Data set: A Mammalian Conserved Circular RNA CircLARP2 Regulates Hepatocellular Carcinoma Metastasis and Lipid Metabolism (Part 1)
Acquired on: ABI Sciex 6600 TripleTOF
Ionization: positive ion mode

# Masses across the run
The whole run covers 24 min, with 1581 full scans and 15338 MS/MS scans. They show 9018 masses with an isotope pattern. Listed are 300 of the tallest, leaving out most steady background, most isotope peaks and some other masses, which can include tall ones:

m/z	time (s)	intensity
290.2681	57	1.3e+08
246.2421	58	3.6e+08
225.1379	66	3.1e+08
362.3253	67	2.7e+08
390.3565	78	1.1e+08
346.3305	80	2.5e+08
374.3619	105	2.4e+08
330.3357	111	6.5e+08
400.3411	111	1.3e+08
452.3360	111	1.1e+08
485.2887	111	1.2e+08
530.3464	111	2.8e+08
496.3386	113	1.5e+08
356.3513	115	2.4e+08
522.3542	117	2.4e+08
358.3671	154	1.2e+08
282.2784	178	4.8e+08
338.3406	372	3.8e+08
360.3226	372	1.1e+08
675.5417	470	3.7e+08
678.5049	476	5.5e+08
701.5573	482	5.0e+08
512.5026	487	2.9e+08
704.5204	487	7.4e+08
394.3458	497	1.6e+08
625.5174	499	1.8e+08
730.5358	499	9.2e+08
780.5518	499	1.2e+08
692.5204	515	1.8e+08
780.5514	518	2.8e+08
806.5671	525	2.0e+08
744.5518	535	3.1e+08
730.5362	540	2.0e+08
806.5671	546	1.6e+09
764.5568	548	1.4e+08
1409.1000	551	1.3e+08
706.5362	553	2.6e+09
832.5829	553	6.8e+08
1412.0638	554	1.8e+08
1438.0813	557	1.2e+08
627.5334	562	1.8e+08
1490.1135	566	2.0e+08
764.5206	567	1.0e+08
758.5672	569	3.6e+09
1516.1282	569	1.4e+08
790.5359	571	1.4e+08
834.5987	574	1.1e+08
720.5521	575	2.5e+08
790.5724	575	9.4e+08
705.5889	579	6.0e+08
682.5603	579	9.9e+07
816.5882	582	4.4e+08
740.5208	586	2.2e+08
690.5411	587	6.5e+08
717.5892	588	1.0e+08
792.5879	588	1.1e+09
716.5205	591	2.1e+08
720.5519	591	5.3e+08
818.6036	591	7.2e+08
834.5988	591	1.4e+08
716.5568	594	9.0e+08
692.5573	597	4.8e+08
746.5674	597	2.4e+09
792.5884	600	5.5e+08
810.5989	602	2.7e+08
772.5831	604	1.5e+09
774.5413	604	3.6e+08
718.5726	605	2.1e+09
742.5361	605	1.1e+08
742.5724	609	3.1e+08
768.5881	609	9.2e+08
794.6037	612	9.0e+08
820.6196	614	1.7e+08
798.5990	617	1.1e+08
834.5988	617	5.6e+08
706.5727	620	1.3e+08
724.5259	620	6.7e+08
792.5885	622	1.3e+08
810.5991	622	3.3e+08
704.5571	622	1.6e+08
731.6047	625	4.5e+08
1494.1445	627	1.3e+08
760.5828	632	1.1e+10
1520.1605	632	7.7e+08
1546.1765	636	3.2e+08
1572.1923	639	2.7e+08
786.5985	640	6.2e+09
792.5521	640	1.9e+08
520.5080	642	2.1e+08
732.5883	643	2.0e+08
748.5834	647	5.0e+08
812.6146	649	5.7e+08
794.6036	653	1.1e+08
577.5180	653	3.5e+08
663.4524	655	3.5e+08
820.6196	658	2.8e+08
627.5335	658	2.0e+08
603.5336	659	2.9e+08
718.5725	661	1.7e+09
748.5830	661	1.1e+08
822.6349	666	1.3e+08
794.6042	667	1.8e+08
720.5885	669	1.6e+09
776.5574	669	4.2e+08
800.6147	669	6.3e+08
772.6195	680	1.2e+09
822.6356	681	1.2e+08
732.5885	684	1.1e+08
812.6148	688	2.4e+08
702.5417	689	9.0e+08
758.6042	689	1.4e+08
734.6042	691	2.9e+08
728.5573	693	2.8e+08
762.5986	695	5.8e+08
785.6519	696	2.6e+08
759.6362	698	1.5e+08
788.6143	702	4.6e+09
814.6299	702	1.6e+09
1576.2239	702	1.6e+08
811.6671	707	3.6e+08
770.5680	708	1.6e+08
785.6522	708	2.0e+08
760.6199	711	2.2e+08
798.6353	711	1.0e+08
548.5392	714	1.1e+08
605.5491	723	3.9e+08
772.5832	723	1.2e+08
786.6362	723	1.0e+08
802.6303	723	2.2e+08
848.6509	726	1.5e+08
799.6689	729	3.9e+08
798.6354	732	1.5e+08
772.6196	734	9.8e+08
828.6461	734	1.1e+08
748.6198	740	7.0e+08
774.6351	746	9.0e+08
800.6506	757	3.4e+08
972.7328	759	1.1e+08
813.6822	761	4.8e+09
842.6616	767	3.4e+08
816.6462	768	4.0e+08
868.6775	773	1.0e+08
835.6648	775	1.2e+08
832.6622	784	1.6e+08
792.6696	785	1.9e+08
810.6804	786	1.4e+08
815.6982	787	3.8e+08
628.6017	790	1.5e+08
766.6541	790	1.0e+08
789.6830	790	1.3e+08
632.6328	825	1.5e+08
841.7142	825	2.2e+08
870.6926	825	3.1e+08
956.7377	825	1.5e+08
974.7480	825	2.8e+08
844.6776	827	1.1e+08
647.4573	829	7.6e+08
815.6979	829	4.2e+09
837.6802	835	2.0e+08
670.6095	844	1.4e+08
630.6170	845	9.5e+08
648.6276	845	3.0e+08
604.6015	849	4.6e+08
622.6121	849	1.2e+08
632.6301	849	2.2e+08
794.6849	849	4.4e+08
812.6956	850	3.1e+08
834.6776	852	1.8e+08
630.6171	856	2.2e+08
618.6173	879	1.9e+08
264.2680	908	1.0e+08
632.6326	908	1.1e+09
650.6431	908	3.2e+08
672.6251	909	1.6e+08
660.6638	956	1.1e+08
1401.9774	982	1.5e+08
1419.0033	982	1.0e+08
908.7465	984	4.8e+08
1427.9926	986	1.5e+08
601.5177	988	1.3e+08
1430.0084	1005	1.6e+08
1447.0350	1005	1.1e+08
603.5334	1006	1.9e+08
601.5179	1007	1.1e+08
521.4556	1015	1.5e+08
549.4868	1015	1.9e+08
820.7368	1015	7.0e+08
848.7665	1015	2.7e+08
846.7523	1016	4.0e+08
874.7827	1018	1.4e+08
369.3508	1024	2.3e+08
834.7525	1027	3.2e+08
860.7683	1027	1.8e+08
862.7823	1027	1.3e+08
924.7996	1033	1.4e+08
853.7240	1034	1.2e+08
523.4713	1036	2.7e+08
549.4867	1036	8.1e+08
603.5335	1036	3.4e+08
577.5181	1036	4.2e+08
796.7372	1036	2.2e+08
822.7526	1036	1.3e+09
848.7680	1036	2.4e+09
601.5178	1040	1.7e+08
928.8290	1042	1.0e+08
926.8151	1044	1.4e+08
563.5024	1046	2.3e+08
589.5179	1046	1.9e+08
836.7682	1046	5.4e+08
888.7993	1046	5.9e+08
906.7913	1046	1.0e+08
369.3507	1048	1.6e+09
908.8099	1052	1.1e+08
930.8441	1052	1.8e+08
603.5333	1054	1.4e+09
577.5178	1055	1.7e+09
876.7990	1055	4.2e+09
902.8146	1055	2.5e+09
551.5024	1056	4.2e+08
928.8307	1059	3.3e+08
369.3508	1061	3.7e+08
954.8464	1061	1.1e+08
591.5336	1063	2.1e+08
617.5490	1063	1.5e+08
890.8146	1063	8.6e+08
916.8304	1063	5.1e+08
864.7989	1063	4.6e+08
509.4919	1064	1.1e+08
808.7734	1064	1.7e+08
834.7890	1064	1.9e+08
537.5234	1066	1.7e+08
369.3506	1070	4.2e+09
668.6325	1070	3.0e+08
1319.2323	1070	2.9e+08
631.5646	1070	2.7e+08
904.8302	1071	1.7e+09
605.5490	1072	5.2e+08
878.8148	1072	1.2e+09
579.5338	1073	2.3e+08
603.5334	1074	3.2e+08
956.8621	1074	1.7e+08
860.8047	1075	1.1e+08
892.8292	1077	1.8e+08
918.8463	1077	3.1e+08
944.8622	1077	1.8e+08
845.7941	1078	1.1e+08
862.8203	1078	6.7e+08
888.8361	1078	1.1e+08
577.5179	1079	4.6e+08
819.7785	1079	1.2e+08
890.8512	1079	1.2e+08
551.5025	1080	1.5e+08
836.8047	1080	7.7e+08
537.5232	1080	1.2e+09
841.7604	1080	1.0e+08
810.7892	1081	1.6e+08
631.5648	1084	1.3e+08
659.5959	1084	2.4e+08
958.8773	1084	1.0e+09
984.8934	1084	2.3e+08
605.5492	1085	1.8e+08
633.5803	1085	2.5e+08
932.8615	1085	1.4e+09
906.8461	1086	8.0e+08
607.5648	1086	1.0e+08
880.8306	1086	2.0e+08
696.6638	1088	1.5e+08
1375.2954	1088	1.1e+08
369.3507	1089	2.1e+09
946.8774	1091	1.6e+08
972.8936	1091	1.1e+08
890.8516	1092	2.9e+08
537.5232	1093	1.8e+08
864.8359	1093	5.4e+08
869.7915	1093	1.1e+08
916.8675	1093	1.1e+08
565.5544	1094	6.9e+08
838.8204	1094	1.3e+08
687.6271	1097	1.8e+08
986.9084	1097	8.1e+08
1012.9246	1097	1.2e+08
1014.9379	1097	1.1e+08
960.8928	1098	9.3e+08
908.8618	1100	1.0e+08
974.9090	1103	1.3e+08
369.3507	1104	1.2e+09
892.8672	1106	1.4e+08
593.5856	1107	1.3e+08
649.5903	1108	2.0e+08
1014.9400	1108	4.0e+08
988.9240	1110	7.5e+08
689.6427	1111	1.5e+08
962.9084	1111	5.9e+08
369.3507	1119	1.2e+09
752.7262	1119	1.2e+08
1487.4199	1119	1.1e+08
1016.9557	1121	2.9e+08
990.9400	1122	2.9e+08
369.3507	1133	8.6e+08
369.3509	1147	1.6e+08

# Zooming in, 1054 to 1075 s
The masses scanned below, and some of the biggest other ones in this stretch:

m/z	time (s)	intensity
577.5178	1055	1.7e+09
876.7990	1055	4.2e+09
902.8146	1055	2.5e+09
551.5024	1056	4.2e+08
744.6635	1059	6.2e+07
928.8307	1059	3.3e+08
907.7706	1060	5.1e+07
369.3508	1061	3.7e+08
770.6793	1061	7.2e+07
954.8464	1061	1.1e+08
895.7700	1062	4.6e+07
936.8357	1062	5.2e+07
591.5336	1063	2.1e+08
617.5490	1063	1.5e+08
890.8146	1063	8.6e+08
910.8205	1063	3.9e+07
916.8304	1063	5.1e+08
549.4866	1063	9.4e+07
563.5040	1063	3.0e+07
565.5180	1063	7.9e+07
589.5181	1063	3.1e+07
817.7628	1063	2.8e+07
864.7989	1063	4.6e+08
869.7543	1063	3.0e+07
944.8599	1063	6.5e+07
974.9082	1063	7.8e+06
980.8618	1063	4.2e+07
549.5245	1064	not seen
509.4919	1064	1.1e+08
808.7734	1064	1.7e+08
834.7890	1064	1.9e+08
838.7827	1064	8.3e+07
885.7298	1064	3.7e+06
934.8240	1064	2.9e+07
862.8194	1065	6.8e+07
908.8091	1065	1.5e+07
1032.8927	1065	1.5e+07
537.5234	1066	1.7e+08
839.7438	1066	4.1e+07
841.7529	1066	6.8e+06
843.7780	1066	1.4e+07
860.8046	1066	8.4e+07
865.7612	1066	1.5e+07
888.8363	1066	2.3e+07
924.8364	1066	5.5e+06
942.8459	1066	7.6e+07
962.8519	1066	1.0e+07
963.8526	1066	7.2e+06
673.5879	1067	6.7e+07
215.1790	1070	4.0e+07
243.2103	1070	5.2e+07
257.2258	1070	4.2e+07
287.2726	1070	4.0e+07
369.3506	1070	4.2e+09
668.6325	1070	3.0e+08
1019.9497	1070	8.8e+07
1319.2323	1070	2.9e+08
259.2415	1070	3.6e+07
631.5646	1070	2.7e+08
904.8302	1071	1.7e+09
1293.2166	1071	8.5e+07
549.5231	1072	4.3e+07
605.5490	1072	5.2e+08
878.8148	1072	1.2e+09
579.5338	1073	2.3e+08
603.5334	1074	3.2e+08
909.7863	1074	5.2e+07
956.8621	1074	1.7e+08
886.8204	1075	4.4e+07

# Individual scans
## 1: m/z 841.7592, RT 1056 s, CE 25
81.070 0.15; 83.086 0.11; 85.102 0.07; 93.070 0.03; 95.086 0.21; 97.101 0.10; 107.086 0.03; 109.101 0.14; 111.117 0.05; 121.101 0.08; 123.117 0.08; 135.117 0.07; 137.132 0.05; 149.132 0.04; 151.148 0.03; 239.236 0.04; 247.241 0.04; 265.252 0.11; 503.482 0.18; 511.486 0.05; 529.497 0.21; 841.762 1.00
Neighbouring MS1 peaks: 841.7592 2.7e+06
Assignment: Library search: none. Formula: undetermined. Small ions: 151.148 C11H19+, 149.132 C11H17+, 137.132 C10H17+, 135.117 C10H15+, 123.117 C9H15+, 121.101 C9H13+, 111.117 C8H15+, 109.101 C8H13+, 107.086 C8H11+, 97.101 C7H13+, 95.086 C7H11+, 93.070 C7H9+, 85.102 C6H13+, 83.086 C6H11+, 81.070 C6H9+.

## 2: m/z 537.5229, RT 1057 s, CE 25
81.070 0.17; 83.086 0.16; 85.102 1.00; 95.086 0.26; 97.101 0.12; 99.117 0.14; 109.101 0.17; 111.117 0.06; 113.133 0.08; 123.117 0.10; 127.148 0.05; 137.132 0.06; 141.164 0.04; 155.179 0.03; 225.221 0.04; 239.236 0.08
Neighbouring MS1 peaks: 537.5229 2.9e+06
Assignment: Precursor ion composition C35H69O3+; no structure assigned.
Annotated peaks:
- 239.236 C16H31O+
- 225.221 C15H29O+
- 137.132 C10H17+
- 127.148 C9H19+
- 123.117 C9H15+
- 113.133 C8H17+
- 111.117 C8H15+
- 109.101 C8H13+
- 99.117 C7H15+
- 97.101 C7H13+
- 95.086 C7H11+
- 85.102 C6H13+
- 83.086 C6H11+
- 81.070 C6H9+

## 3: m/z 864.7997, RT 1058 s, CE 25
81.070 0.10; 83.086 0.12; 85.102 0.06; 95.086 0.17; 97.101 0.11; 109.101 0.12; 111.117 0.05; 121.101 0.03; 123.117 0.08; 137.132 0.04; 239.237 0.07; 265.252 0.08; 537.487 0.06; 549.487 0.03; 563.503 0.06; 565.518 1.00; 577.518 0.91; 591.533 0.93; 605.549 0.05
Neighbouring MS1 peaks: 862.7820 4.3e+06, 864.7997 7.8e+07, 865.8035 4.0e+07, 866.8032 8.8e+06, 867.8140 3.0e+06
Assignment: Level 3: TG 51:1 | C54H102O6 | [M+NH4]+.
Annotated peaks:
- 605.549 C39H73O4+
- 563.503 C36H67O4+
- 537.487 C34H65O4+
- 265.252 C18H33O+
- 239.237 C16H31O+
- 123.117 C9H15+
- 111.117 C8H15+
- 109.101 C8H13+
- 97.101 C7H13+
- 95.086 C7H11+
- 85.102 C6H13+
- 83.086 C6H11+
- 81.070 C6H9+

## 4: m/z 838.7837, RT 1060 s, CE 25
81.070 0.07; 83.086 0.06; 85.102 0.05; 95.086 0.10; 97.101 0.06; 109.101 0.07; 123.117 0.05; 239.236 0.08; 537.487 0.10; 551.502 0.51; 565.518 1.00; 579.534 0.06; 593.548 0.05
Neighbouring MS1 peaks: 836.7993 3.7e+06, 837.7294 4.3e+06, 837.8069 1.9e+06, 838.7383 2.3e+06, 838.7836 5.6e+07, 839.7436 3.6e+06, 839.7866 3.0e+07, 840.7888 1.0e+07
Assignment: Level 3: TG 49:0 | C52H100O6 | [M+NH4]+. Sum composition; the individual chains are not resolved.
Annotated peaks:
- 579.534 C37H71O4+
- 551.502 C35H67O4+
- 537.487 C34H65O4+
- 239.236 C16H31O+
- 123.117 C9H15+
- 109.101 C8H13+
- 97.101 C7H13+
- 95.086 C7H11+
- 85.102 C6H13+
- 83.086 C6H11+
- 81.070 C6H9+

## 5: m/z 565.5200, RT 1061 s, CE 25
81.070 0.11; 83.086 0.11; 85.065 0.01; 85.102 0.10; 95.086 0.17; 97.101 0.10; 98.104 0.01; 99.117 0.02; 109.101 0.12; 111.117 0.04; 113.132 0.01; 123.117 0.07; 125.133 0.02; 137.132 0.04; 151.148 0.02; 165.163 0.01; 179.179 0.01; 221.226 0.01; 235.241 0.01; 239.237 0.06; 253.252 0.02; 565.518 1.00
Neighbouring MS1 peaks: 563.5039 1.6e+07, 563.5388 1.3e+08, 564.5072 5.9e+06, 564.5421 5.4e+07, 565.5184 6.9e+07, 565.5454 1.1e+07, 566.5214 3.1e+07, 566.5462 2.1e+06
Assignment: Tentative composition C36H69O4+.
Annotated peaks:
- 565.518 precursor
- 239.237 C16H31O+
- 221.226 C16H29+
- 179.179 C13H23+
- 165.163 C12H21+
- 151.148 C11H19+
- 137.132 C10H17+
- 125.133 C9H17+
- 123.117 C9H15+
- 113.132 C8H17+
- 111.117 C8H15+
- 109.101 C8H13+
- 99.117 C7H15+
- 97.101 C7H13+
- 95.086 C7H11+
- 85.102 C6H13+
- 83.086 C6H11+
- 81.070 C6H9+

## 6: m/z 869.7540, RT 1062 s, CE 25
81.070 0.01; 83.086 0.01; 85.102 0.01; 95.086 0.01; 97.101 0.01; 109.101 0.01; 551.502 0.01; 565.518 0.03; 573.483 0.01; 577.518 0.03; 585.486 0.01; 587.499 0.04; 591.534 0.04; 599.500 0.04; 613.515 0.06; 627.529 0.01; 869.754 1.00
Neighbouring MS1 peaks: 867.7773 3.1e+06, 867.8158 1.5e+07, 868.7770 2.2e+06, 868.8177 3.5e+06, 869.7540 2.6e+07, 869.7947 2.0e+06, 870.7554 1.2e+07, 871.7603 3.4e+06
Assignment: Elutes with scan 3, and together they fit one molecule, C54H102O6, as [M+NH4]+ there and [M+Na]+ here. The ion is then C54H102NaO6+.
Annotated peaks:
- 869.754 precursor
- 613.515 C38H70NaO4+
- 599.500 C37H68NaO4+
- 585.486 C36H66NaO4+
- 551.502 C33H68NaO4+
- 109.101 C8H13+
- 97.101 C7H13+
- 95.086 C7H11+
- 85.102 C6H13+
- 83.086 C6H11+
- 81.070 C6H9+

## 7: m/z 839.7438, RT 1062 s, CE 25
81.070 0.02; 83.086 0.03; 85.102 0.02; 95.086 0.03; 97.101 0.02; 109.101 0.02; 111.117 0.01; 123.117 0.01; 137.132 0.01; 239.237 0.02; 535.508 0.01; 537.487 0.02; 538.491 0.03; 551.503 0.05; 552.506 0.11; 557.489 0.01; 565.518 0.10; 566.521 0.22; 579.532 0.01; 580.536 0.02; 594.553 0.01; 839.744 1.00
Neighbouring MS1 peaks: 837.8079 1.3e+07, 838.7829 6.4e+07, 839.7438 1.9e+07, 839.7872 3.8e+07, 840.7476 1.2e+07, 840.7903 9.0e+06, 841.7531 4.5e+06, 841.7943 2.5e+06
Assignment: Ion formula C53H100NaO5+; adduct and structure open. Another ion of the same compound would help confirm this. The spectrum may be mixed.

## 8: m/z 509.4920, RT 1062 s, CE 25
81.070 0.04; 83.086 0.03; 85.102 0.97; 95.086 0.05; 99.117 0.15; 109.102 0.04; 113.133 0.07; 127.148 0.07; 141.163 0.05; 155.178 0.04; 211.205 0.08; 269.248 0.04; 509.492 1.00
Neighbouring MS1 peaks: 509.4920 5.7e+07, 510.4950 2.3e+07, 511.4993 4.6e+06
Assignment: Tentative composition C33H65O3+. May be an in-source fragment. (p = 0.70).
Annotated peaks:
- 509.492 precursor
- 269.248 C17H33O2+
- 211.205 C14H27O+
- 141.163 C10H21+
- 127.148 C9H19+
- 113.133 C8H17+
- 99.117 C7H15+
- 95.086 C7H11+
- 85.102 C6H13+

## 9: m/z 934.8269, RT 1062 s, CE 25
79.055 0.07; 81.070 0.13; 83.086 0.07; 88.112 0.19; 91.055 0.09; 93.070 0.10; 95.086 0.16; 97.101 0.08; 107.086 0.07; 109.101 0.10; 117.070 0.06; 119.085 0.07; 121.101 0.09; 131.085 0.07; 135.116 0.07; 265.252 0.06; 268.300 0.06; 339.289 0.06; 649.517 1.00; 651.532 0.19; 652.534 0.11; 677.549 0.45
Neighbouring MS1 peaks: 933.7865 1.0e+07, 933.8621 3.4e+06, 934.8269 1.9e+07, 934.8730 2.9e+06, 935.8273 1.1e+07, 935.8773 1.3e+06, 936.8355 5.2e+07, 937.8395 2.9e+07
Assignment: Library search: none. Formula: undetermined. Small ions: 135.116 C10H15+, 131.085 C10H11+, 121.101 C9H13+, 119.085 C9H11+, 117.070 C9H9+, 109.101 C8H13+, 107.086 C8H11+, 97.101 C7H13+, 95.086 C7H11+, 93.070 C7H9+, 91.055 C7H7+, 88.112 C5H14N+, 83.086 C6H11+, 81.070 C6H9+, 79.055 C6H7+.

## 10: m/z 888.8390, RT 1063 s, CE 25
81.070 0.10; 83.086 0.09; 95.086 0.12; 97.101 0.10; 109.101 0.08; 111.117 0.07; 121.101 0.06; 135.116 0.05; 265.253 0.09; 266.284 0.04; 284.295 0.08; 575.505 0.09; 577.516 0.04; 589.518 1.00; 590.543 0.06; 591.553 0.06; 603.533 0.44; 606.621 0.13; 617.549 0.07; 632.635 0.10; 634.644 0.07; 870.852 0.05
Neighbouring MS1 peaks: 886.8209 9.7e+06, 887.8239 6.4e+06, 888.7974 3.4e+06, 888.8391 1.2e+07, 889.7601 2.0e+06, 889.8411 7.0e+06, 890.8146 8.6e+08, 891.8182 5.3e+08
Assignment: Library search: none. Formula: undetermined. Small ions: 135.116 C10H15+, 121.101 C9H13+, 111.117 C8H15+, 109.101 C8H13+, 97.101 C7H13+, 95.086 C7H11+, 83.086 C6H11+, 81.070 C6H9+.

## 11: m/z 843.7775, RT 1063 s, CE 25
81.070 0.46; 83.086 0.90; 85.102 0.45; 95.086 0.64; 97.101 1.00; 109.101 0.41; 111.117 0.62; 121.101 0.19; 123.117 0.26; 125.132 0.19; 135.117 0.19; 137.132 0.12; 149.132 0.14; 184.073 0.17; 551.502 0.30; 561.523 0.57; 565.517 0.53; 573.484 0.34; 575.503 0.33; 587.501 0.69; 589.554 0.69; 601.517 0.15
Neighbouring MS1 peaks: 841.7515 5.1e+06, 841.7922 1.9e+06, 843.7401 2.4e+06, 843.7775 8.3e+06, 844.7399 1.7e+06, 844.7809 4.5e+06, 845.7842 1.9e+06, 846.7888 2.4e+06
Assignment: Tentative composition C55H103O5+. Another ion of the same compound would help confirm this. (p = 0.53).
Annotated peaks:
- 575.503 C37H67O4+
- 561.523 C37H69O3+
- 149.132 C11H17+
- 137.132 C10H17+
- 135.117 C10H15+
- 125.132 C9H17+
- 123.117 C9H15+
- 121.101 C9H13+
- 111.117 C8H15+
- 109.101 C8H13+
- 97.101 C7H13+
- 95.086 C7H11+
- 85.102 C6H13+
- 83.086 C6H11+
- 81.070 C6H9+

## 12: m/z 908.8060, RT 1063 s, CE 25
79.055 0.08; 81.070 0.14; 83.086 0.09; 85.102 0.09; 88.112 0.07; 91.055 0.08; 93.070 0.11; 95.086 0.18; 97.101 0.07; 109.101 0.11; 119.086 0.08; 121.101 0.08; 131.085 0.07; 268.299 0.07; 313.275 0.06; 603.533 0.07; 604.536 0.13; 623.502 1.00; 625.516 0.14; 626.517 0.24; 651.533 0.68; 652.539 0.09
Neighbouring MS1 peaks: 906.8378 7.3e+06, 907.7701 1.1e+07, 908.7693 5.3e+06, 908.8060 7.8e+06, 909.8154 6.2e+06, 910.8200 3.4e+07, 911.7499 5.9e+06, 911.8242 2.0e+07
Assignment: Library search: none. Formula: undetermined. Small ions: 131.085 C10H11+, 121.101 C9H13+, 119.086 C9H11+, 109.101 C8H13+, 97.101 C7H13+, 95.086 C7H11+, 93.070 C7H9+, 91.055 C7H7+, 88.112 C5H14N+, 85.102 C6H13+, 83.086 C6H11+, 81.070 C6H9+, 79.055 C6H7+.

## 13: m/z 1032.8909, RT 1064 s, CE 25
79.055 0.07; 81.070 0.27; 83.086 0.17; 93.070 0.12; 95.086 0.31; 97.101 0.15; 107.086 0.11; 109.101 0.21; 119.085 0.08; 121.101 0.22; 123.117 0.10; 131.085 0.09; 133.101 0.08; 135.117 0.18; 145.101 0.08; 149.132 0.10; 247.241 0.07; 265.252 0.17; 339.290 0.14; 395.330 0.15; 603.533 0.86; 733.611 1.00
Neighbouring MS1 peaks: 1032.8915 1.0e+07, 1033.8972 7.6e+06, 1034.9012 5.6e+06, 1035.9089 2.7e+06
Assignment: Ion formula C67H118NO6+; adduct and structure open. (p = 0.99).
Annotated peaks:
- 603.533 C39H71O4+
- 395.330 C28H43O+
- 339.290 C21H39O3+
- 265.252 C18H33O+
- 149.132 C11H17+
- 145.101 C11H13+
- 135.117 C10H15+
- 133.101 C10H13+
- 131.085 C10H11+
- 123.117 C9H15+
- 121.101 C9H13+
- 119.085 C9H11+
- 109.101 C8H13+
- 107.086 C8H11+
- 97.101 C7H13+
- 95.086 C7H11+
- 93.070 C7H9+
- 83.086 C6H11+
- 81.070 C6H9+
- 79.055 C6H7+

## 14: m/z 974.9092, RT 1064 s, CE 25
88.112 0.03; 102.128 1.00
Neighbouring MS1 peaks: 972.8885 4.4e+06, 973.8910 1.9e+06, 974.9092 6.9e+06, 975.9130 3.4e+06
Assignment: Tentative composition C62H120NO6+. This scan alone may not settle the call. (p = 0.84)

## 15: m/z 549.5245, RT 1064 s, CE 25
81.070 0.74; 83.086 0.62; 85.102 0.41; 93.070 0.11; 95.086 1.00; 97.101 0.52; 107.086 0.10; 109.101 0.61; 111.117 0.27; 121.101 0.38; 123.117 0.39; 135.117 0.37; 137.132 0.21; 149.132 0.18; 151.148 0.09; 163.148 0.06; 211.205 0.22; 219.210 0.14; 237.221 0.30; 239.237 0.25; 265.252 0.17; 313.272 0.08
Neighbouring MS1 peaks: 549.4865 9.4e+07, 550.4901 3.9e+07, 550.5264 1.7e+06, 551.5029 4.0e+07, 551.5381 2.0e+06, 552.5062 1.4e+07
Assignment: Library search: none. Candidate ion formulas, none certain: C36H69O3+, score 0.55. If C36H69O3+: fragments: 265.252 C18H33O+, 239.237 C16H31O+, 237.221 C16H29O+, 219.210 C16H27+, 211.205 C14H27O+, 163.148 C12H19+, 151.148 C11H19+, 149.132 C11H17+, 137.132 C10H17+, 135.117 C10H15+, 123.117 C9H15+, 121.101 C9H13+, 111.117 C8H15+, 109.101 C8H13+, 107.086 C8H11+, 97.101 C7H13+, 95.086 C7H11+, 93.070 C7H9+, 85.102 C6H13+, 83.086 C6H11+, 81.070 C6H9+.

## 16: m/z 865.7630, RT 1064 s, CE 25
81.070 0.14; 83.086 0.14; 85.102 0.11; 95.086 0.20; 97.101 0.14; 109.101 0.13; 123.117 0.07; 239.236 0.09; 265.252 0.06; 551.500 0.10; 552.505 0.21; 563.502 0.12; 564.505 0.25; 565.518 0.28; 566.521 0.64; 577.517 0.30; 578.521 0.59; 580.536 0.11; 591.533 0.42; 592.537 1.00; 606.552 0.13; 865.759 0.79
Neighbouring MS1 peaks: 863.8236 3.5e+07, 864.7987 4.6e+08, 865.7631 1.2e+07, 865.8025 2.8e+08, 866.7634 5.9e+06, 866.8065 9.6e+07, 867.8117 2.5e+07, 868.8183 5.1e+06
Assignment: Elutes with scan 11, and together they fit one molecule, C55H102O5, as [M+H]+ there and [M+Na]+ here. The ion is then C55H102NaO5+.

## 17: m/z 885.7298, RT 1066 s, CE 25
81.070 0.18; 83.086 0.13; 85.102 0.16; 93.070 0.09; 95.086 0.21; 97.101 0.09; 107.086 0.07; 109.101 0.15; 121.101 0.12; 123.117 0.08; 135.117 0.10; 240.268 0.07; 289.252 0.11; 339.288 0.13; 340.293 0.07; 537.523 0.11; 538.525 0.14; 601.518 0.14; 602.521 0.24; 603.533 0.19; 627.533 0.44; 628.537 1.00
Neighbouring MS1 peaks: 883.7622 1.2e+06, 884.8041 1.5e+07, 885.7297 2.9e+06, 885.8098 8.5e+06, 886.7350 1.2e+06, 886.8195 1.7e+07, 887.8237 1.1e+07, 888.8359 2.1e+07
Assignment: Elutes with scan 3, and the two masses fit one molecule, C54H102O6, as [M+NH4]+ there and [M+K]+ here. That would make the ion C54H102KO6+.

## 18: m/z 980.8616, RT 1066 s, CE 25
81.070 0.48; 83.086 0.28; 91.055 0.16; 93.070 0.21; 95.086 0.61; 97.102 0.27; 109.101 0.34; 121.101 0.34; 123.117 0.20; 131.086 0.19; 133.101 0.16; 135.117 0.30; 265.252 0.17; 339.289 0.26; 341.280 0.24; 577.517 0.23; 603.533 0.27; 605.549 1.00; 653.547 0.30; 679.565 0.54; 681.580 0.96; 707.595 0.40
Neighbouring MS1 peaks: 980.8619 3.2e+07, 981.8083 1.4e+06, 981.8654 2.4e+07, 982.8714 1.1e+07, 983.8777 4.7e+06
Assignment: Tentative composition C61H115NNaO6+. Another ion of the same compound would help confirm this. (p = 0.84).
Annotated peaks:
- 707.595 C45H80NaO4+
- 681.580 C43H78NaO4+
- 679.565 C43H76NaO4+
- 653.547 C41H74NaO4+
- 603.533 C37H72NaO4+
- 577.517 C35H70NaO4+
- 339.289 C21H39O3+
- 265.252 C18H33O+
- 135.117 C10H15+
- 133.101 C10H13+
- 131.086 C10H11+
- 123.117 C9H15+
- 121.101 C9H13+
- 109.101 C8H13+
- 97.102 C7H13+
- 95.086 C7H11+
- 93.070 C7H9+
- 91.055 C7H7+
- 83.086 C6H11+
- 81.070 C6H9+

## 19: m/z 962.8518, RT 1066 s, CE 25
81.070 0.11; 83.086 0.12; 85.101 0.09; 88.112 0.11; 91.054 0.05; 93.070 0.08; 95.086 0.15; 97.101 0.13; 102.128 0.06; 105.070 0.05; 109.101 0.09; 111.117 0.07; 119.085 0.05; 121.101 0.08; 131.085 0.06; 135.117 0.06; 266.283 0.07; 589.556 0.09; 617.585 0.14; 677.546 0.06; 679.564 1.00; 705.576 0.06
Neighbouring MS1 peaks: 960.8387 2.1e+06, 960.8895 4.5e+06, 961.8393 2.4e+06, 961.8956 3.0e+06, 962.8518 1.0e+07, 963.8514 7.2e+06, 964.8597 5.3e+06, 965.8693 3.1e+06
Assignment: Ion formula C63H112NO5+; adduct and structure open. Another ion of the same compound would help confirm this.

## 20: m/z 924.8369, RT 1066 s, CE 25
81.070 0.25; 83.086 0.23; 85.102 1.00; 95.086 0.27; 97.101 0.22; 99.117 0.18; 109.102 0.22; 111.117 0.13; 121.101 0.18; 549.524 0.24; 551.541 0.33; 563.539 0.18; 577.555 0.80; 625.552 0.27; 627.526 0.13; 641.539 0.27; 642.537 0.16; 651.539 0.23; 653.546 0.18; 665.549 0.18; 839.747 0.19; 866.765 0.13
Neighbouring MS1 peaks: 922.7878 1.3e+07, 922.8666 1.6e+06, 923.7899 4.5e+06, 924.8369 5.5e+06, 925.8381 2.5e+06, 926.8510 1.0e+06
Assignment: Tentative composition C60H110NO5+. Another ion of the same compound would help confirm this. (p = 0.55).
Annotated peaks:
- 839.747 C55H99O5+ loss of C5H11N
- 641.539 C41H71NO4+•
- 577.555 C38H73O3+
- 563.539 C37H71O3+
- 551.541 C36H71O3+
- 549.524 C36H69O3+
- 121.101 C9H13+
- 111.117 C8H15+
- 109.102 C8H13+
- 99.117 C7H15+
- 97.101 C7H13+
- 95.086 C7H11+
- 85.102 C6H13+
- 83.086 C6H11+
- 81.070 C6H9+

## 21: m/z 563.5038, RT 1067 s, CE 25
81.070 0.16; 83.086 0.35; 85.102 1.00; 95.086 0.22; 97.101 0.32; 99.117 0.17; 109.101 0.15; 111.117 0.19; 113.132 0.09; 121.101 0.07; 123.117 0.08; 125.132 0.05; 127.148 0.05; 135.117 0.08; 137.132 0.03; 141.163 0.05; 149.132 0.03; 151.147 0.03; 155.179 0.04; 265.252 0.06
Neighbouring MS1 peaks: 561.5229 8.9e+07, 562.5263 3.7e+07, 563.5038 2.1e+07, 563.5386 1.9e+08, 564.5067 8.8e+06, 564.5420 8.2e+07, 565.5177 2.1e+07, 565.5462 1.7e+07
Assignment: Likely formula C36H68O5 ([M+H-H2O]+, ion C36H67O4+). (p = 0.90) Likely class: Glycerolipids. The spectrum may be mixed.
Annotated peaks:
- 265.252 C18H33O+
- 141.163 C10H21+
- 135.117 C10H15+
- 127.148 C9H19+
- 125.132 C9H17+
- 123.117 C9H15+
- 121.101 C9H13+
- 113.132 C8H17+
- 111.117 C8H15+
- 109.101 C8H13+
- 99.117 C7H15+
- 97.101 C7H13+
- 95.086 C7H11+
- 85.102 C6H13+
- 83.086 C6H11+
- 81.070 C6H9+

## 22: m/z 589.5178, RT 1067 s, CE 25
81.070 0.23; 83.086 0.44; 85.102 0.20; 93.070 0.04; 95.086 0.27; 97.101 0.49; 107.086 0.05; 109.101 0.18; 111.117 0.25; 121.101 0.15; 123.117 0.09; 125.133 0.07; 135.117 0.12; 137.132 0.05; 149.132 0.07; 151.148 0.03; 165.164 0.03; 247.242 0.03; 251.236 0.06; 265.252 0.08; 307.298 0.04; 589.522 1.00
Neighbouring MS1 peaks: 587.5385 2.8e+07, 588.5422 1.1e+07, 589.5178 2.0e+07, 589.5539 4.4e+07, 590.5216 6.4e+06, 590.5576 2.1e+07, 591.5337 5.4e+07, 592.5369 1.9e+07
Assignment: Likely formula C38H70O5 ([M+H-H2O]+, ion C38H69O4+). (p = 0.84) The spectrum may be mixed.
Annotated peaks:
- 589.522 precursor
- 265.252 C18H33O+
- 247.242 C18H31+
- 165.164 C12H21+
- 151.148 C11H19+
- 149.132 C11H17+
- 137.132 C10H17+
- 135.117 C10H15+
- 125.133 C9H17+
- 123.117 C9H15+
- 121.101 C9H13+
- 111.117 C8H15+
- 109.101 C8H13+
- 107.086 C8H11+
- 97.101 C7H13+
- 95.086 C7H11+
- 93.070 C7H9+
- 85.102 C6H13+
- 83.086 C6H11+
- 81.070 C6H9+

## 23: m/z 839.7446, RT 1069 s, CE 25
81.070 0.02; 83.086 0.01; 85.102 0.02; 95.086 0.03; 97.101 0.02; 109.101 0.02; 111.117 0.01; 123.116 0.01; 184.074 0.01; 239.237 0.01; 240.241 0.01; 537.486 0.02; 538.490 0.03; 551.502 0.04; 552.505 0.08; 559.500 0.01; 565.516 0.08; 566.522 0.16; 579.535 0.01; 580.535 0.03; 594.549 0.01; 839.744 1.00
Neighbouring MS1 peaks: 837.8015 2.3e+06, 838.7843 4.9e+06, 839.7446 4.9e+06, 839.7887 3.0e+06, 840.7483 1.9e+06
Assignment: Ion formula C53H100NaO5+; adduct and structure open. Another ion of the same compound would help confirm this.

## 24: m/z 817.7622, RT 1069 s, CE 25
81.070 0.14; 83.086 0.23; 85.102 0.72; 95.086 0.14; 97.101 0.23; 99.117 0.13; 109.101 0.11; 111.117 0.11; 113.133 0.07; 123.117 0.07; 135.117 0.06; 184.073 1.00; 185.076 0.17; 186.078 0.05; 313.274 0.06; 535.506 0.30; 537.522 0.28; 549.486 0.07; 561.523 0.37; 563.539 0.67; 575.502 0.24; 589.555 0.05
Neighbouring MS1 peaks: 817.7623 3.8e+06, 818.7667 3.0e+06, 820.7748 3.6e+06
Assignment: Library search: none. Formula: undetermined. Small ions: 135.117 C10H15+, 123.117 C9H15+, 113.133 C8H17+, 111.117 C8H15+, 109.101 C8H13+, 99.117 C7H15+, 97.101 C7H13+, 95.086 C7H11+, 85.102 C6H13+, 83.086 C6H11+, 81.070 C6H9+.

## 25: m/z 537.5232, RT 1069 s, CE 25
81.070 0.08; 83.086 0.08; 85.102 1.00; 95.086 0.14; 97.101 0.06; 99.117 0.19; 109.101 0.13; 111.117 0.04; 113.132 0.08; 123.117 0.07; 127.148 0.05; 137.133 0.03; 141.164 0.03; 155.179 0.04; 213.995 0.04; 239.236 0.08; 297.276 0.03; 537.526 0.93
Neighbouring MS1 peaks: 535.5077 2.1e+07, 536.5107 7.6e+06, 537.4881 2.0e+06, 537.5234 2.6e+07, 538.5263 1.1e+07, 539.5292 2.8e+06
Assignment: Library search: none. Candidate ion formulas, none certain: C35H69O3+, score 0.90. Top candidate: [M+H]+ of C35H68O3. If C35H69O3+: assigned product ions: 127.148 C9H19+, 123.117 C9H15+, 113.132 C8H17+, 109.101 C8H13+, 99.117 C7H15+, 97.101 C7H13+, 95.086 C7H11+, 85.102 C6H13+, 83.086 C6H11+, 81.070 C6H9+.

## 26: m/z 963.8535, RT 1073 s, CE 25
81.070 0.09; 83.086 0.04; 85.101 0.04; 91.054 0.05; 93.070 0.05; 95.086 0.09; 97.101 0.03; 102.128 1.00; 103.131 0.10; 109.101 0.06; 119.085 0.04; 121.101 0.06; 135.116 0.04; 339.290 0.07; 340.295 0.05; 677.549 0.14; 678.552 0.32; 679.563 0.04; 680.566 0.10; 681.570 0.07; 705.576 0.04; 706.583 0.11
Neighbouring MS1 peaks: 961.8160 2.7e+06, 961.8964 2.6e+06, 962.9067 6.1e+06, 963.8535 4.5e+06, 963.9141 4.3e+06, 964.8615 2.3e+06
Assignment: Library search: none. Formula: undetermined. Small ions: 121.101 C9H13+, 109.101 C8H13+, 102.128 C6H16N+, 95.086 C7H11+, 81.070 C6H9+.

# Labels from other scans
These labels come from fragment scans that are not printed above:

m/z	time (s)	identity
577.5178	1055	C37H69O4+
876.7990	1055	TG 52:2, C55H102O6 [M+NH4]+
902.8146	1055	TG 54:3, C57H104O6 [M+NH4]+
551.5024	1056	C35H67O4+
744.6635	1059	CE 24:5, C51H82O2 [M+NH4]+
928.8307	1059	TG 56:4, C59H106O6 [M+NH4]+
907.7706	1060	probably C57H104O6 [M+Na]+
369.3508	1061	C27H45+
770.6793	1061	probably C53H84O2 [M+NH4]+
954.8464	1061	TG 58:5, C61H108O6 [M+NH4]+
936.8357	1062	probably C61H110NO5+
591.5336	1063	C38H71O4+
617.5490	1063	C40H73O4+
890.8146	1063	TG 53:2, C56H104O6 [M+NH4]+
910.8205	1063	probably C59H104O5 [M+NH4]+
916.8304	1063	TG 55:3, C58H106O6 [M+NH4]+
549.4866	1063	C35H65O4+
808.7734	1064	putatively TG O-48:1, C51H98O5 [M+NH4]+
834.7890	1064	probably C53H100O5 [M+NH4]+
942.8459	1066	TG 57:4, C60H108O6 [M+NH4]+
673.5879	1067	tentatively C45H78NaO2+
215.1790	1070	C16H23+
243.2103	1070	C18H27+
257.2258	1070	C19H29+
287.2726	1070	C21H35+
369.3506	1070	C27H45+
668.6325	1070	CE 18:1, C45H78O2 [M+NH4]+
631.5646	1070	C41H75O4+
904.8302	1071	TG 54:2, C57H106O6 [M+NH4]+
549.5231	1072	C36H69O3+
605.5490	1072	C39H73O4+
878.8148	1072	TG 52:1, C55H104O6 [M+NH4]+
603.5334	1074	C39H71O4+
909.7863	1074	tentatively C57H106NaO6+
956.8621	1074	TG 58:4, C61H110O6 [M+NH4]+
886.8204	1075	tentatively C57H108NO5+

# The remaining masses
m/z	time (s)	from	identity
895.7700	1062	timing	probably [M+Na]+ of the molecule that gives 890.8146 (TG 53:2)
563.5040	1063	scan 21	probably C36H68O5 [M+H-H2O]+ (the spectrum may be mixed)
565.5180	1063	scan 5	tentatively C36H69O4+
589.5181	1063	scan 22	probably C38H70O5 [M+H-H2O]+ (the spectrum may be mixed)
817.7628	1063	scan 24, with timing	probably [M+H]+ of the molecule that gives 834.7890 (C53H100O5)
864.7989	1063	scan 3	TG 51:1, C54H102O6 [M+NH4]+
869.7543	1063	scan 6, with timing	probably [M+Na]+ of the molecule that gives 864.7989 (TG 51:1)
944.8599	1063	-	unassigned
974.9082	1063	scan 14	tentatively C62H120NO6+
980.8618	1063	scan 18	tentatively C61H115NNaO6+
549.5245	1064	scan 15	unassigned
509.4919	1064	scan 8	tentatively C33H65O3+
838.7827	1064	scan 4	TG 49:0, C52H100O6 [M+NH4]+
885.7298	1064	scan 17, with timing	probably [M+K]+ of the molecule that gives 864.7989 (TG 51:1)
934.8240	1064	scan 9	unassigned
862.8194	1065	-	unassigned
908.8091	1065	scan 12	unassigned
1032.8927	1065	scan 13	C67H118NO6+
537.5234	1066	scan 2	C35H69O3+
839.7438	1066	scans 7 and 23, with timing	probably [M+Na]+ of the molecule that gives 834.7890 (C53H100O5)
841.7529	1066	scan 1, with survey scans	probably an isotope peak of 839.7438
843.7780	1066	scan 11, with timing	probably [M+H]+ of the molecule that gives 865.7612 (tentatively C55H102O5)
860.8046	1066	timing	probably [M+NH4]+ of the molecule that gives 865.7612 (tentatively C55H102O5)
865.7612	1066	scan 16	tentatively C55H102NaO5+ (the spectrum may be mixed), which with 843.7780 and 860.8046 fits [M+Na]+ of C55H102O5
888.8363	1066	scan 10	unassigned
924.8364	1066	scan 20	tentatively C60H110NO5+
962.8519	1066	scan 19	probably C63H112NO5+
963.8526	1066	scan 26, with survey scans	probably an isotope peak of 962.8519
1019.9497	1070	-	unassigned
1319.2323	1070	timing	probably [2M+NH4]+ of the molecule that gives 668.6325 (CE 18:1)
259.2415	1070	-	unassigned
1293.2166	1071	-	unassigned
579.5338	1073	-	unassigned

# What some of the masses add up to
- At 1063 s, 2 masses probably come from one molecule, TG 53:2 (C56H104O6): 890.8146 [M+NH4]+ and 895.7700 [M+Na]+.
- At 1063 s, 3 masses probably come from one molecule, TG 51:1 (C54H102O6): 864.7989 [M+NH4]+, 869.7543 [M+Na]+ and 885.7298 [M+K]+.
- At 1064 s, 3 masses probably come from one molecule, C53H100O5: 834.7890 [M+NH4]+, 817.7628 [M+H]+ and 839.7438 [M+Na]+.
- At 1066 s, 3 masses probably come from one molecule, C55H102O5: 865.7612 [M+Na]+, 843.7780 [M+H]+ and 860.8046 [M+NH4]+.
- At 1070 s, 2 masses probably come from one molecule, CE 18:1 (C45H78O2): 668.6325 [M+NH4]+ and 1319.2323 [2M+NH4]+.